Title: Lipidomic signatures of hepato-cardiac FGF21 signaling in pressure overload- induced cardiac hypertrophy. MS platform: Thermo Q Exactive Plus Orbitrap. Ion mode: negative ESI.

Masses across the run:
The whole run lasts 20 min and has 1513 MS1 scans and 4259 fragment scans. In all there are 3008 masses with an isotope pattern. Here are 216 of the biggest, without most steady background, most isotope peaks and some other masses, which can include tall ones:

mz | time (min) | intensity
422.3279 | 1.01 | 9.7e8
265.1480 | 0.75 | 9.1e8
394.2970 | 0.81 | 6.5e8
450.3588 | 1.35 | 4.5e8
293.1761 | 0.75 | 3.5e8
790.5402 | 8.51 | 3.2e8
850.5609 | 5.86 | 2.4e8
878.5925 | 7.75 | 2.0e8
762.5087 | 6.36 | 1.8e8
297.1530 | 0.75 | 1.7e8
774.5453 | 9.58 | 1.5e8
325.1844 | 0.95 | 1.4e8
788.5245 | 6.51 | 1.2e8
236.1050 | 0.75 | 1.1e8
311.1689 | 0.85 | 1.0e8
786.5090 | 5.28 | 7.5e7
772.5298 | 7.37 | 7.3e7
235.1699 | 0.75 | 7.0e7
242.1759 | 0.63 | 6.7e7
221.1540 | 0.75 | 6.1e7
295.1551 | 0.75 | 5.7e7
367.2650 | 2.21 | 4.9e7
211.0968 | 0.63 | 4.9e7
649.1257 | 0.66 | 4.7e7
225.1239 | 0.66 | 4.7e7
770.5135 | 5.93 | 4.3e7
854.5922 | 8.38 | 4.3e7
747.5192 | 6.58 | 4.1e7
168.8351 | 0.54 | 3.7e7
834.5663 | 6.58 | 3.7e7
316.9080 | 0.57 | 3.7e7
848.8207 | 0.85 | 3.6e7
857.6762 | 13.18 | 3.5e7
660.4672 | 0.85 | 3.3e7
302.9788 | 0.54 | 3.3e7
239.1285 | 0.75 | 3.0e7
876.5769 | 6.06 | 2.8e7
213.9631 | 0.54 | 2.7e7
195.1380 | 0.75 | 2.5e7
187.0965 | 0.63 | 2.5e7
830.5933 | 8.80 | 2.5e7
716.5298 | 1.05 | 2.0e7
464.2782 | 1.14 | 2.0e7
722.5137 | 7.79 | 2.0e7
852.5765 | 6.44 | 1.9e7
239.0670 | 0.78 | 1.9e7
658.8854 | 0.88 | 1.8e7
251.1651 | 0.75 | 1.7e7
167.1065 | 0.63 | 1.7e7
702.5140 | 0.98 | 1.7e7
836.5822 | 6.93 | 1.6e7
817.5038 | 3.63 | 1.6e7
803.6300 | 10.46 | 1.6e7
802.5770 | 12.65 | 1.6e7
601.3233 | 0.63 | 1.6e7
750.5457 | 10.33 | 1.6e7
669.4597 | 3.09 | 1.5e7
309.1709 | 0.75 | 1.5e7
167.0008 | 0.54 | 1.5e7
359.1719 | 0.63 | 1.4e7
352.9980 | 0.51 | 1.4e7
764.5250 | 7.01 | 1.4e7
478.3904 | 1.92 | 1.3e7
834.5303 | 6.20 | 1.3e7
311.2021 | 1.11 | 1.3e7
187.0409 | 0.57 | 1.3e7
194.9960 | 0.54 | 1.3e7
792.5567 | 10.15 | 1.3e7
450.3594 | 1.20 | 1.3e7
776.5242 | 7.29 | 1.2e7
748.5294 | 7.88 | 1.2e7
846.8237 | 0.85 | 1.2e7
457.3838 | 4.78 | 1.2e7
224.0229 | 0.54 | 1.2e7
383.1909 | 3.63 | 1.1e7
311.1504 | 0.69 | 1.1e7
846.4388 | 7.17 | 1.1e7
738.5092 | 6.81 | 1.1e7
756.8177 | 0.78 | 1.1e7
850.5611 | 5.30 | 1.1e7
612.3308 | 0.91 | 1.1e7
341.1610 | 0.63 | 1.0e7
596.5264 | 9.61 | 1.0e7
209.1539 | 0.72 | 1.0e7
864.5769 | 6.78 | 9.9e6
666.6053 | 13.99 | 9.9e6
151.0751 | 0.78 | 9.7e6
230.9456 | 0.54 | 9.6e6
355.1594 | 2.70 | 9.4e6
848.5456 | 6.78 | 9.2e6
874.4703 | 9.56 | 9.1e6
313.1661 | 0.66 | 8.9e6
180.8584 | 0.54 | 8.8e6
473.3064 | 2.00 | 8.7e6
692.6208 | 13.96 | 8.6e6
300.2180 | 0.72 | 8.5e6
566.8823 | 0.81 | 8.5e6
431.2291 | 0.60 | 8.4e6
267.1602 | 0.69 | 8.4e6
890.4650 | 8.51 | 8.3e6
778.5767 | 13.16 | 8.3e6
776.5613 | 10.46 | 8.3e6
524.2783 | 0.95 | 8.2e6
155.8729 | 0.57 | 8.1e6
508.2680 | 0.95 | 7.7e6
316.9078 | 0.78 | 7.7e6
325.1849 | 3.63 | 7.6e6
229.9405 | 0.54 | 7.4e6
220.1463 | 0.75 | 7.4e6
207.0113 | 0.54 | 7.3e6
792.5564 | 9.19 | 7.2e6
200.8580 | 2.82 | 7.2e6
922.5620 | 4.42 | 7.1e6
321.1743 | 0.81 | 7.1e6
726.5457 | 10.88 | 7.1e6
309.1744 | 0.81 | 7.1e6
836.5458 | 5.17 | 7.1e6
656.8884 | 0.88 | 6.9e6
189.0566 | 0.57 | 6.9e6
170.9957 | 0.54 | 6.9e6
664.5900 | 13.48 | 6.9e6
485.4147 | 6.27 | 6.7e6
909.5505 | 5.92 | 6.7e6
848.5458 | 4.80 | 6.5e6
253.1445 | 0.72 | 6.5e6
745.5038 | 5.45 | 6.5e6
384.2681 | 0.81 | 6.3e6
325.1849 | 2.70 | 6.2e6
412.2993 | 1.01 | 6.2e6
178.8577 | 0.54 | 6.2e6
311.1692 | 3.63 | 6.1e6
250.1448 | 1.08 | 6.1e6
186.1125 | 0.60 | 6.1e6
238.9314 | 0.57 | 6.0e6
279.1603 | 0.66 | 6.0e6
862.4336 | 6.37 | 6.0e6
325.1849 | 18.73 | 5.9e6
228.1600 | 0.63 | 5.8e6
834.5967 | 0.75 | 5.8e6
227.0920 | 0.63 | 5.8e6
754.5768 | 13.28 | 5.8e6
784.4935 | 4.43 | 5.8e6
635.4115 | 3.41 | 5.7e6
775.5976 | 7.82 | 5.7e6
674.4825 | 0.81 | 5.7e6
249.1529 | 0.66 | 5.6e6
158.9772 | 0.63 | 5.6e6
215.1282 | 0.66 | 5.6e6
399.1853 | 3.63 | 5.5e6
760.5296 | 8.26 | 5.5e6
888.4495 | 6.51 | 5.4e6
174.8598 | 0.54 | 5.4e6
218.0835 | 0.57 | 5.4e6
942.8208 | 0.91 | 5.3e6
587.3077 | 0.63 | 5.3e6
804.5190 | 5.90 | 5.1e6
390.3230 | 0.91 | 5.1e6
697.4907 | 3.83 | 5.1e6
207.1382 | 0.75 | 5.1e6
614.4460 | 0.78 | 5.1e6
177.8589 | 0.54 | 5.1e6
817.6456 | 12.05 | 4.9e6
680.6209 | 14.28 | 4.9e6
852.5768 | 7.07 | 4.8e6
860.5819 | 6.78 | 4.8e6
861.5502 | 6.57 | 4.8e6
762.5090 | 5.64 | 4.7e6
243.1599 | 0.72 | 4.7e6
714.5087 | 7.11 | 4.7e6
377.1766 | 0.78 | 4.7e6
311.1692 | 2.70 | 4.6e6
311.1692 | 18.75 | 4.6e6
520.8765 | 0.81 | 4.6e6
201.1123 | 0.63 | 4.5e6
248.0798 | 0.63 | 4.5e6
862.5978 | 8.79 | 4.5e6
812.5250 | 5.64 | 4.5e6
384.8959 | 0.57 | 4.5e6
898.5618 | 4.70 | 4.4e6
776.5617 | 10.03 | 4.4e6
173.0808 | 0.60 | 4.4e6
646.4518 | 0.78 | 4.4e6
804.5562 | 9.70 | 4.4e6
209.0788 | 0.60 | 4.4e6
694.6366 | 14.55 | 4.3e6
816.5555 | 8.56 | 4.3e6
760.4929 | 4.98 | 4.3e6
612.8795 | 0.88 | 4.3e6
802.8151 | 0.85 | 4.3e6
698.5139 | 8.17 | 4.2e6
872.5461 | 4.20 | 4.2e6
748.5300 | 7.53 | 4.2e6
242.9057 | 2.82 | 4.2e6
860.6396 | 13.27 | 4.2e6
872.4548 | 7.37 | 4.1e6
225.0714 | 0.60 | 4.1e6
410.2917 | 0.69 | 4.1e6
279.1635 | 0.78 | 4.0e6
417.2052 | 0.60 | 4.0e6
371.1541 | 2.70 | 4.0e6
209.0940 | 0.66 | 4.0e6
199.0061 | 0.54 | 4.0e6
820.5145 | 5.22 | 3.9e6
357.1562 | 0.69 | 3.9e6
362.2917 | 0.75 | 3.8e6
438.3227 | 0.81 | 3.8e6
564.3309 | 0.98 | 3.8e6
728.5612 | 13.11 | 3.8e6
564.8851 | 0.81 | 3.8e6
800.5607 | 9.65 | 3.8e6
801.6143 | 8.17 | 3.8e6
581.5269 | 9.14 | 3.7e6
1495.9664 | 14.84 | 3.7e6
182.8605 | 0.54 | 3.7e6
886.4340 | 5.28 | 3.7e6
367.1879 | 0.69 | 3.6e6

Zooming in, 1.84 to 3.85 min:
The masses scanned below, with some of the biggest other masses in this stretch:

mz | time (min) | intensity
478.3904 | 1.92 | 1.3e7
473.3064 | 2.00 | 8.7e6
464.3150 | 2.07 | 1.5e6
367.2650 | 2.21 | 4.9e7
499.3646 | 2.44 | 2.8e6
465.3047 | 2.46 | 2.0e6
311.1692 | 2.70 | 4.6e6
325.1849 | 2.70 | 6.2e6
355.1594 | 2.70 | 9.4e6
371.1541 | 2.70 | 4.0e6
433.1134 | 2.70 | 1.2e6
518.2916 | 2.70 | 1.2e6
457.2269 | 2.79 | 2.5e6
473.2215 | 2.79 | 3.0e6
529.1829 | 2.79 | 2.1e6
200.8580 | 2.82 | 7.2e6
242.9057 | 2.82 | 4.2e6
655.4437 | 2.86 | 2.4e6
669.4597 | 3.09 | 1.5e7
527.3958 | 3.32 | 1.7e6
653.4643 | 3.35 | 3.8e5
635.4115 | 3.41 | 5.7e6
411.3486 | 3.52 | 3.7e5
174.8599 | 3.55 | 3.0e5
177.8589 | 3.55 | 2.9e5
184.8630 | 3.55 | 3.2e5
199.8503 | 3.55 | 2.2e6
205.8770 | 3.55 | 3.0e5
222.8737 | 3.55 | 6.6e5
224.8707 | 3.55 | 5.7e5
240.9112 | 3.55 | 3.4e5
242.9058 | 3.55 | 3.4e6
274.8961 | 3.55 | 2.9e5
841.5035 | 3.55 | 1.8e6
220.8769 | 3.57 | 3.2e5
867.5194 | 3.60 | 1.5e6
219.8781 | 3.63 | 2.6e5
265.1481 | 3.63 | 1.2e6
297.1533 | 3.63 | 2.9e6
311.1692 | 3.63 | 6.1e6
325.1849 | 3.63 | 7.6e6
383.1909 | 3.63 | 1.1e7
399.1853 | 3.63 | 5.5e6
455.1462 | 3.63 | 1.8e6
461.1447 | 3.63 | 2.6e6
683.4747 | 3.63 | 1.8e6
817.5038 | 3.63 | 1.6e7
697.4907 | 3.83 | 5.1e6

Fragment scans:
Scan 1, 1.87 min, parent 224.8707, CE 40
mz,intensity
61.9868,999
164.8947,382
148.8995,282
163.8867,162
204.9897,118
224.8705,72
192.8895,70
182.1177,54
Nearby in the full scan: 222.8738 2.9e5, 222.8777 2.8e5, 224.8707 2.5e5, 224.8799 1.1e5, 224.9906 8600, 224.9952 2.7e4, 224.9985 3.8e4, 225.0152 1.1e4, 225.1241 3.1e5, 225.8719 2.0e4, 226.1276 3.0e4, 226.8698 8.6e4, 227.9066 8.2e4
Reads as inorganic or metal-containing ion. The spectrum may be mixed.

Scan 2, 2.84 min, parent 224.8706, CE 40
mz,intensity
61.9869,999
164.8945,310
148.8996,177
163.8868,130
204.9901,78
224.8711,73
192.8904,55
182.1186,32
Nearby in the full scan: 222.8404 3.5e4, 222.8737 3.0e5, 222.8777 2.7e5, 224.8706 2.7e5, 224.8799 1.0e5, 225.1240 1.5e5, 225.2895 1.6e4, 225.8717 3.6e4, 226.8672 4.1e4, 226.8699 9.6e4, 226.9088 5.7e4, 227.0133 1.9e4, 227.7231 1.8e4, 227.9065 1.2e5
Reads as inorganic or metal-containing ion.

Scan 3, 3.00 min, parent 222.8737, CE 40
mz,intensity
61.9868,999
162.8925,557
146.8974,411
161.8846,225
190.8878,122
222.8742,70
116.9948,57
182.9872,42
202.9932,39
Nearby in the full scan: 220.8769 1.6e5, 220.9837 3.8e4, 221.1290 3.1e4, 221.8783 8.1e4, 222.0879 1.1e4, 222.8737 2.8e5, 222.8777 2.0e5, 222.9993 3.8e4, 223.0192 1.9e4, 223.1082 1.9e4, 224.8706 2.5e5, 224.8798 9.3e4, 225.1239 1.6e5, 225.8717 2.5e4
Reads as inorganic or metal-containing ion.

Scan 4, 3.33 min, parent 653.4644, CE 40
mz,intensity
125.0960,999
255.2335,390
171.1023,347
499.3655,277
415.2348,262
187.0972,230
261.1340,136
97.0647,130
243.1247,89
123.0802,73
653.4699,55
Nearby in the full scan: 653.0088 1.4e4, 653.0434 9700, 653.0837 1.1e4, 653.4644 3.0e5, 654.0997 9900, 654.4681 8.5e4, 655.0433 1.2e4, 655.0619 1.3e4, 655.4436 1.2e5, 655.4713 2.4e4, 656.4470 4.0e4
Ion formula C37H65O9-; adduct and structure open.

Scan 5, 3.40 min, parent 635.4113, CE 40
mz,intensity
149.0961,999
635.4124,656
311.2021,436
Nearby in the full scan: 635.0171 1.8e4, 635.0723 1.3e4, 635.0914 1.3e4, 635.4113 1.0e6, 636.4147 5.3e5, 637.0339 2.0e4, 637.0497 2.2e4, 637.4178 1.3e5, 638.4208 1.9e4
Fragment formulas: 311.2021 C21H27O2-, 149.0961 C10H13O-. Tentative composition C43H55O4-.
Possible structures for C43H56O4 [M-H]- (probability): CC(C)(C)c1ccc(O)c(Cc2cc(C(C)(C)C)cc(Cc3cc(C(C)(C)C)cc(Cc4cc(C(C)(C)C)ccc4O)c3O)c2O)c1 (0.43) | CC(C)(C)c1cc(Cc2ccc(O)c(C(C)(C)C)c2)c(O)c(Cc2cc(C(C)(C)C)cc(Cc3ccc(O)c(C(C)(C)C)c3)c2O)c1 (0.07) | none of these (0.50)

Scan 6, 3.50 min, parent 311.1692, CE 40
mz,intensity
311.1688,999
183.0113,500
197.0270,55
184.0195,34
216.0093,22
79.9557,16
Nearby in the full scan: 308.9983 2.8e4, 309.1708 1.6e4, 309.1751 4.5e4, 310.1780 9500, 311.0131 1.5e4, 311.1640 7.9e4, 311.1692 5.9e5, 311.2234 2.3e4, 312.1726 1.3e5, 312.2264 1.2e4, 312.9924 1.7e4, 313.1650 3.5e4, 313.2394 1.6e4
C17H27O3S-; most likely C17H28O3S as [M-H]-. No structure assigned. Likely class: Benzene and substituted derivatives.
Possible structures for C17H28O3S [M-H]- (probability): 4-undecan-3-ylbenzenesulfonic acid, CCCCCCCCC(CC)c1ccc(S(=O)(=O)O)cc1 (0.13) | 4-undecan-6-ylbenzenesulfonic acid, CCCCCC(CCCCC)c1ccc(S(=O)(=O)O)cc1 (0.11) | C11-LAS, CCCCCCC(CCCC)c1ccc(S(=O)(=O)O)cc1 (0.07) | 4-undecan-2-ylbenzenesulfonic acid, CCCCCCCCCC(C)c1ccc(S(=O)(=O)O)cc1 (0.07) | none of these (0.62)

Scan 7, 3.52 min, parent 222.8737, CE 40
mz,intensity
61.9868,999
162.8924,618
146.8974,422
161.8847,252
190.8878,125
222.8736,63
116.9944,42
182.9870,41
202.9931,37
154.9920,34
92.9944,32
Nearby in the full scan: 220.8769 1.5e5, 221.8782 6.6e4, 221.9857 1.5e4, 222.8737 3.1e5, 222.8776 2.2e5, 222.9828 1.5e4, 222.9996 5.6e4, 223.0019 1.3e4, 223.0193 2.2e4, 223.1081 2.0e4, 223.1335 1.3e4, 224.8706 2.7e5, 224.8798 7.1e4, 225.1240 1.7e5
Reads as inorganic or metal-containing ion. The spectrum may be mixed.

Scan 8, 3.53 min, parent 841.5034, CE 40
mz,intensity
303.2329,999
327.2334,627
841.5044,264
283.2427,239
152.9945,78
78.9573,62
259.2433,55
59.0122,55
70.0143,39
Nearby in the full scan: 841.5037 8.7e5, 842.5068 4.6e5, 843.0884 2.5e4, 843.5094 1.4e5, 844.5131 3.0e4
Fragments are those of a phosphatidylglycerol (or its isomer BMP). Mass fits PG 20:4_22:6, C48H75O10P, as [M-H]-.

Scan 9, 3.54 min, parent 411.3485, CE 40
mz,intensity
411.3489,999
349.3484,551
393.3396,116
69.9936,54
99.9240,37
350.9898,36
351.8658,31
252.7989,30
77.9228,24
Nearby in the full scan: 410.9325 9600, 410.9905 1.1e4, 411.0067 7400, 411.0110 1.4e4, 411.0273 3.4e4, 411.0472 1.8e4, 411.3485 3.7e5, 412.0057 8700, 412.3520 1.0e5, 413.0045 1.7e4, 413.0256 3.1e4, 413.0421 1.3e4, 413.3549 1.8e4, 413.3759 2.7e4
C25H47O4-; most likely C25H48O4 as [M-H]-. No structure assigned. Likely class: Fatty Acyls.
Possible structures for C25H48O4 [M-H]- (probability): Pentacosanedioic acid, O=C(O)CCCCCCCCCCCCCCCCCCCCCCCC(=O)O (0.16) | none of these (0.84)

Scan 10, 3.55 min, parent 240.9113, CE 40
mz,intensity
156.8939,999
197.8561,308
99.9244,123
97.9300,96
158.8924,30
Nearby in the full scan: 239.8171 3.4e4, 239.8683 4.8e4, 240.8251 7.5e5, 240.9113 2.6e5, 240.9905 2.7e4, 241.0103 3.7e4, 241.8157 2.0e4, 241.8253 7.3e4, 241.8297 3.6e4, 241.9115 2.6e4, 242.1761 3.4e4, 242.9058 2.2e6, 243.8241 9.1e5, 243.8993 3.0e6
Reads as inorganic or metal-containing ion. The spectrum may be mixed.

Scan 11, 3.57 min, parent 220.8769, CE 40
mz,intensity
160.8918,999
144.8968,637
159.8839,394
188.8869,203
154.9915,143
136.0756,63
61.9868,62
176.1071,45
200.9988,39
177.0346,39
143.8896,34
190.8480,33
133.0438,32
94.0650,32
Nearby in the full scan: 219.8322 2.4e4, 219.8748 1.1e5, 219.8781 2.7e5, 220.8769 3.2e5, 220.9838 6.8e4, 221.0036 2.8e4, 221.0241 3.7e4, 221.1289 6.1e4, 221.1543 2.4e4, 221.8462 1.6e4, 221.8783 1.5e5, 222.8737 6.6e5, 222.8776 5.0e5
Reads as inorganic or metal-containing ion.

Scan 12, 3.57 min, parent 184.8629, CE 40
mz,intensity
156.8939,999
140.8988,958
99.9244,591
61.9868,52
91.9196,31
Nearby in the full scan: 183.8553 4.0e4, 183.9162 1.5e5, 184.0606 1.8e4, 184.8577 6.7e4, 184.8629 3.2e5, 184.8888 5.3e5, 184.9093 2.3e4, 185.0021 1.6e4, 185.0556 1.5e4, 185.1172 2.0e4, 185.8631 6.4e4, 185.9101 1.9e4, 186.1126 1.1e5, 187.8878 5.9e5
Reads as inorganic or metal-containing ion. The spectrum may be mixed.

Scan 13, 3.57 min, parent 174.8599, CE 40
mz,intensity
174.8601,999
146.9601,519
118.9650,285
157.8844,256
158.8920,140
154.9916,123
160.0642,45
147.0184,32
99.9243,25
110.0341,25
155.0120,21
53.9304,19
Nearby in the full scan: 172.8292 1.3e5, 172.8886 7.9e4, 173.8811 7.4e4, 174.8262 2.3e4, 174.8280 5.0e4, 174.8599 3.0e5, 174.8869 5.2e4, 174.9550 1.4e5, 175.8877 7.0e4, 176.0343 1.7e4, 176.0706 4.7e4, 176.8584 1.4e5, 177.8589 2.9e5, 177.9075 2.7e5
Reads as inorganic or metal-containing ion.

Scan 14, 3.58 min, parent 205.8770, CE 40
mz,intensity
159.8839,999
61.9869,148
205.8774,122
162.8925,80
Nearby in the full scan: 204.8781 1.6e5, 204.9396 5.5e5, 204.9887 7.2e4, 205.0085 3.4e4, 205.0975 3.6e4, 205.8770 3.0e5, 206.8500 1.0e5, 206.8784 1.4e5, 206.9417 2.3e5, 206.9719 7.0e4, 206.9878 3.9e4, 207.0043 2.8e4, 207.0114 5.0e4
Reads as inorganic or metal-containing ion.

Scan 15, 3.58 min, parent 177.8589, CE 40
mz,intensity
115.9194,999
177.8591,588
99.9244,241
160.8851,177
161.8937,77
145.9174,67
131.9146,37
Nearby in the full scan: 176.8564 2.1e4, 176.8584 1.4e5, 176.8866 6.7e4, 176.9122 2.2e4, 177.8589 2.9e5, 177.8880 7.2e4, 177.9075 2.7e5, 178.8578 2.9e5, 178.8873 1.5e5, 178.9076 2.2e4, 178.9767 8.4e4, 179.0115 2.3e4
Reads as inorganic or metal-containing ion. The spectrum may be mixed.

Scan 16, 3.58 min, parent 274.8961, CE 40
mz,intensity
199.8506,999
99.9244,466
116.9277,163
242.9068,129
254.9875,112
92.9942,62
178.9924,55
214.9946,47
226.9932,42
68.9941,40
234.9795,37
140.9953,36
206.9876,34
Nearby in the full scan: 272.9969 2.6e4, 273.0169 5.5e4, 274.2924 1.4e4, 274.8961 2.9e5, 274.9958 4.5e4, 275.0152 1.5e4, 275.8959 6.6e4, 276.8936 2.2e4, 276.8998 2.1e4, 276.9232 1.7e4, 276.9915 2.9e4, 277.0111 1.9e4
Reads as inorganic or metal-containing ion.

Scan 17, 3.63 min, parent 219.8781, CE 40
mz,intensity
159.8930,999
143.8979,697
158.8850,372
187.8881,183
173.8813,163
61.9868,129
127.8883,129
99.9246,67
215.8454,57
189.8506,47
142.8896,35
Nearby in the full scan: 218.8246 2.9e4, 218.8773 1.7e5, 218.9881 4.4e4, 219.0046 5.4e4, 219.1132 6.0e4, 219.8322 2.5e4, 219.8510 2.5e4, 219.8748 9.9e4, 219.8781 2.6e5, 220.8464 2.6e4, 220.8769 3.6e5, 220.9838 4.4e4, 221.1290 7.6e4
Reads as inorganic or metal-containing ion.

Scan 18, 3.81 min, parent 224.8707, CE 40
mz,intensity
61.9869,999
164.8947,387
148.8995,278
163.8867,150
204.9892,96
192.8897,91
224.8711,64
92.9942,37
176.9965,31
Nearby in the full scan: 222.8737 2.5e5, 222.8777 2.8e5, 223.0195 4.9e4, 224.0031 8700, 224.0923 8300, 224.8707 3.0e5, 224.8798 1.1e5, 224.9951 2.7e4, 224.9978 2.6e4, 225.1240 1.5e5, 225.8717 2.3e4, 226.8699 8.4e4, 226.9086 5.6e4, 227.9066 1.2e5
Reads as inorganic or metal-containing ion. The spectrum may be mixed.

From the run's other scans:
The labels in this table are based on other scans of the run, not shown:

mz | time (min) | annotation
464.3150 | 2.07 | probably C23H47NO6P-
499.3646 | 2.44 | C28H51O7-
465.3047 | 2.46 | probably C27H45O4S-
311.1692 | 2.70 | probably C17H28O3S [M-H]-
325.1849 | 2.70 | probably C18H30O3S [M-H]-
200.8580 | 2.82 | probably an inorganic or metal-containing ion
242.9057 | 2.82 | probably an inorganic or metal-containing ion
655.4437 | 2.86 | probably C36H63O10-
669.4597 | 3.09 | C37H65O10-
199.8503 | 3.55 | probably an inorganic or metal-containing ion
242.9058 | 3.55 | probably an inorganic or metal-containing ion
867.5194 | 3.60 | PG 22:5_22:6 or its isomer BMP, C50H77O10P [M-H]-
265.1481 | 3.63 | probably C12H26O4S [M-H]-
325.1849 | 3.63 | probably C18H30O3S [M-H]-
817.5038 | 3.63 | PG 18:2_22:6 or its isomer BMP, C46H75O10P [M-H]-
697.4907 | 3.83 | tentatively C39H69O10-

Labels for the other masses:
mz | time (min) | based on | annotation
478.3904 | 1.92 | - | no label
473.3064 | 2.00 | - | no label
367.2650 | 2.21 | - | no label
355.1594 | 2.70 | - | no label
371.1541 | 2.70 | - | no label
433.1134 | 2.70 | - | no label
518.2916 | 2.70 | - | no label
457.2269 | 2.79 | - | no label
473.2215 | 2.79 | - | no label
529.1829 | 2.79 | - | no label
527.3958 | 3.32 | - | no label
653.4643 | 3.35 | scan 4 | probably C37H65O9-
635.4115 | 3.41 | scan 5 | tentatively C43H55O4-
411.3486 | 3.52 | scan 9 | probably C25H48O4 [M-H]-
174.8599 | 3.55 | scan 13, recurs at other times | probably an inorganic or metal-containing ion (perhaps background, or a peak's tail)
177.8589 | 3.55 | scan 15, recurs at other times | probably an inorganic or metal-containing ion (perhaps background, or a peak's tail)
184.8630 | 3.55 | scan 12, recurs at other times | probably an inorganic or metal-containing ion (perhaps background, or a peak's tail)
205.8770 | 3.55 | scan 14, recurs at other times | probably an inorganic or metal-containing ion (perhaps background, or a peak's tail)
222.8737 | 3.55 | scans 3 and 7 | probably an inorganic or metal-containing ion
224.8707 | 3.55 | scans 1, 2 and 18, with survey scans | probably an isotope peak of 222.8737
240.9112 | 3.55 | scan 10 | probably an inorganic or metal-containing ion
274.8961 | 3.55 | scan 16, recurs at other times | probably an inorganic or metal-containing ion (perhaps background, or a peak's tail)
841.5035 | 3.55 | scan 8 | PG 20:4_22:6 or its isomer BMP, C48H75O10P [M-H]-
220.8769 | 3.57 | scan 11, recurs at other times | probably an inorganic or metal-containing ion (perhaps background, or a peak's tail)
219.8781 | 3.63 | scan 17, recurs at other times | probably an inorganic or metal-containing ion (perhaps background, or a peak's tail)
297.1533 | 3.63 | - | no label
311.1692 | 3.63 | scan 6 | probably C17H28O3S [M-H]-
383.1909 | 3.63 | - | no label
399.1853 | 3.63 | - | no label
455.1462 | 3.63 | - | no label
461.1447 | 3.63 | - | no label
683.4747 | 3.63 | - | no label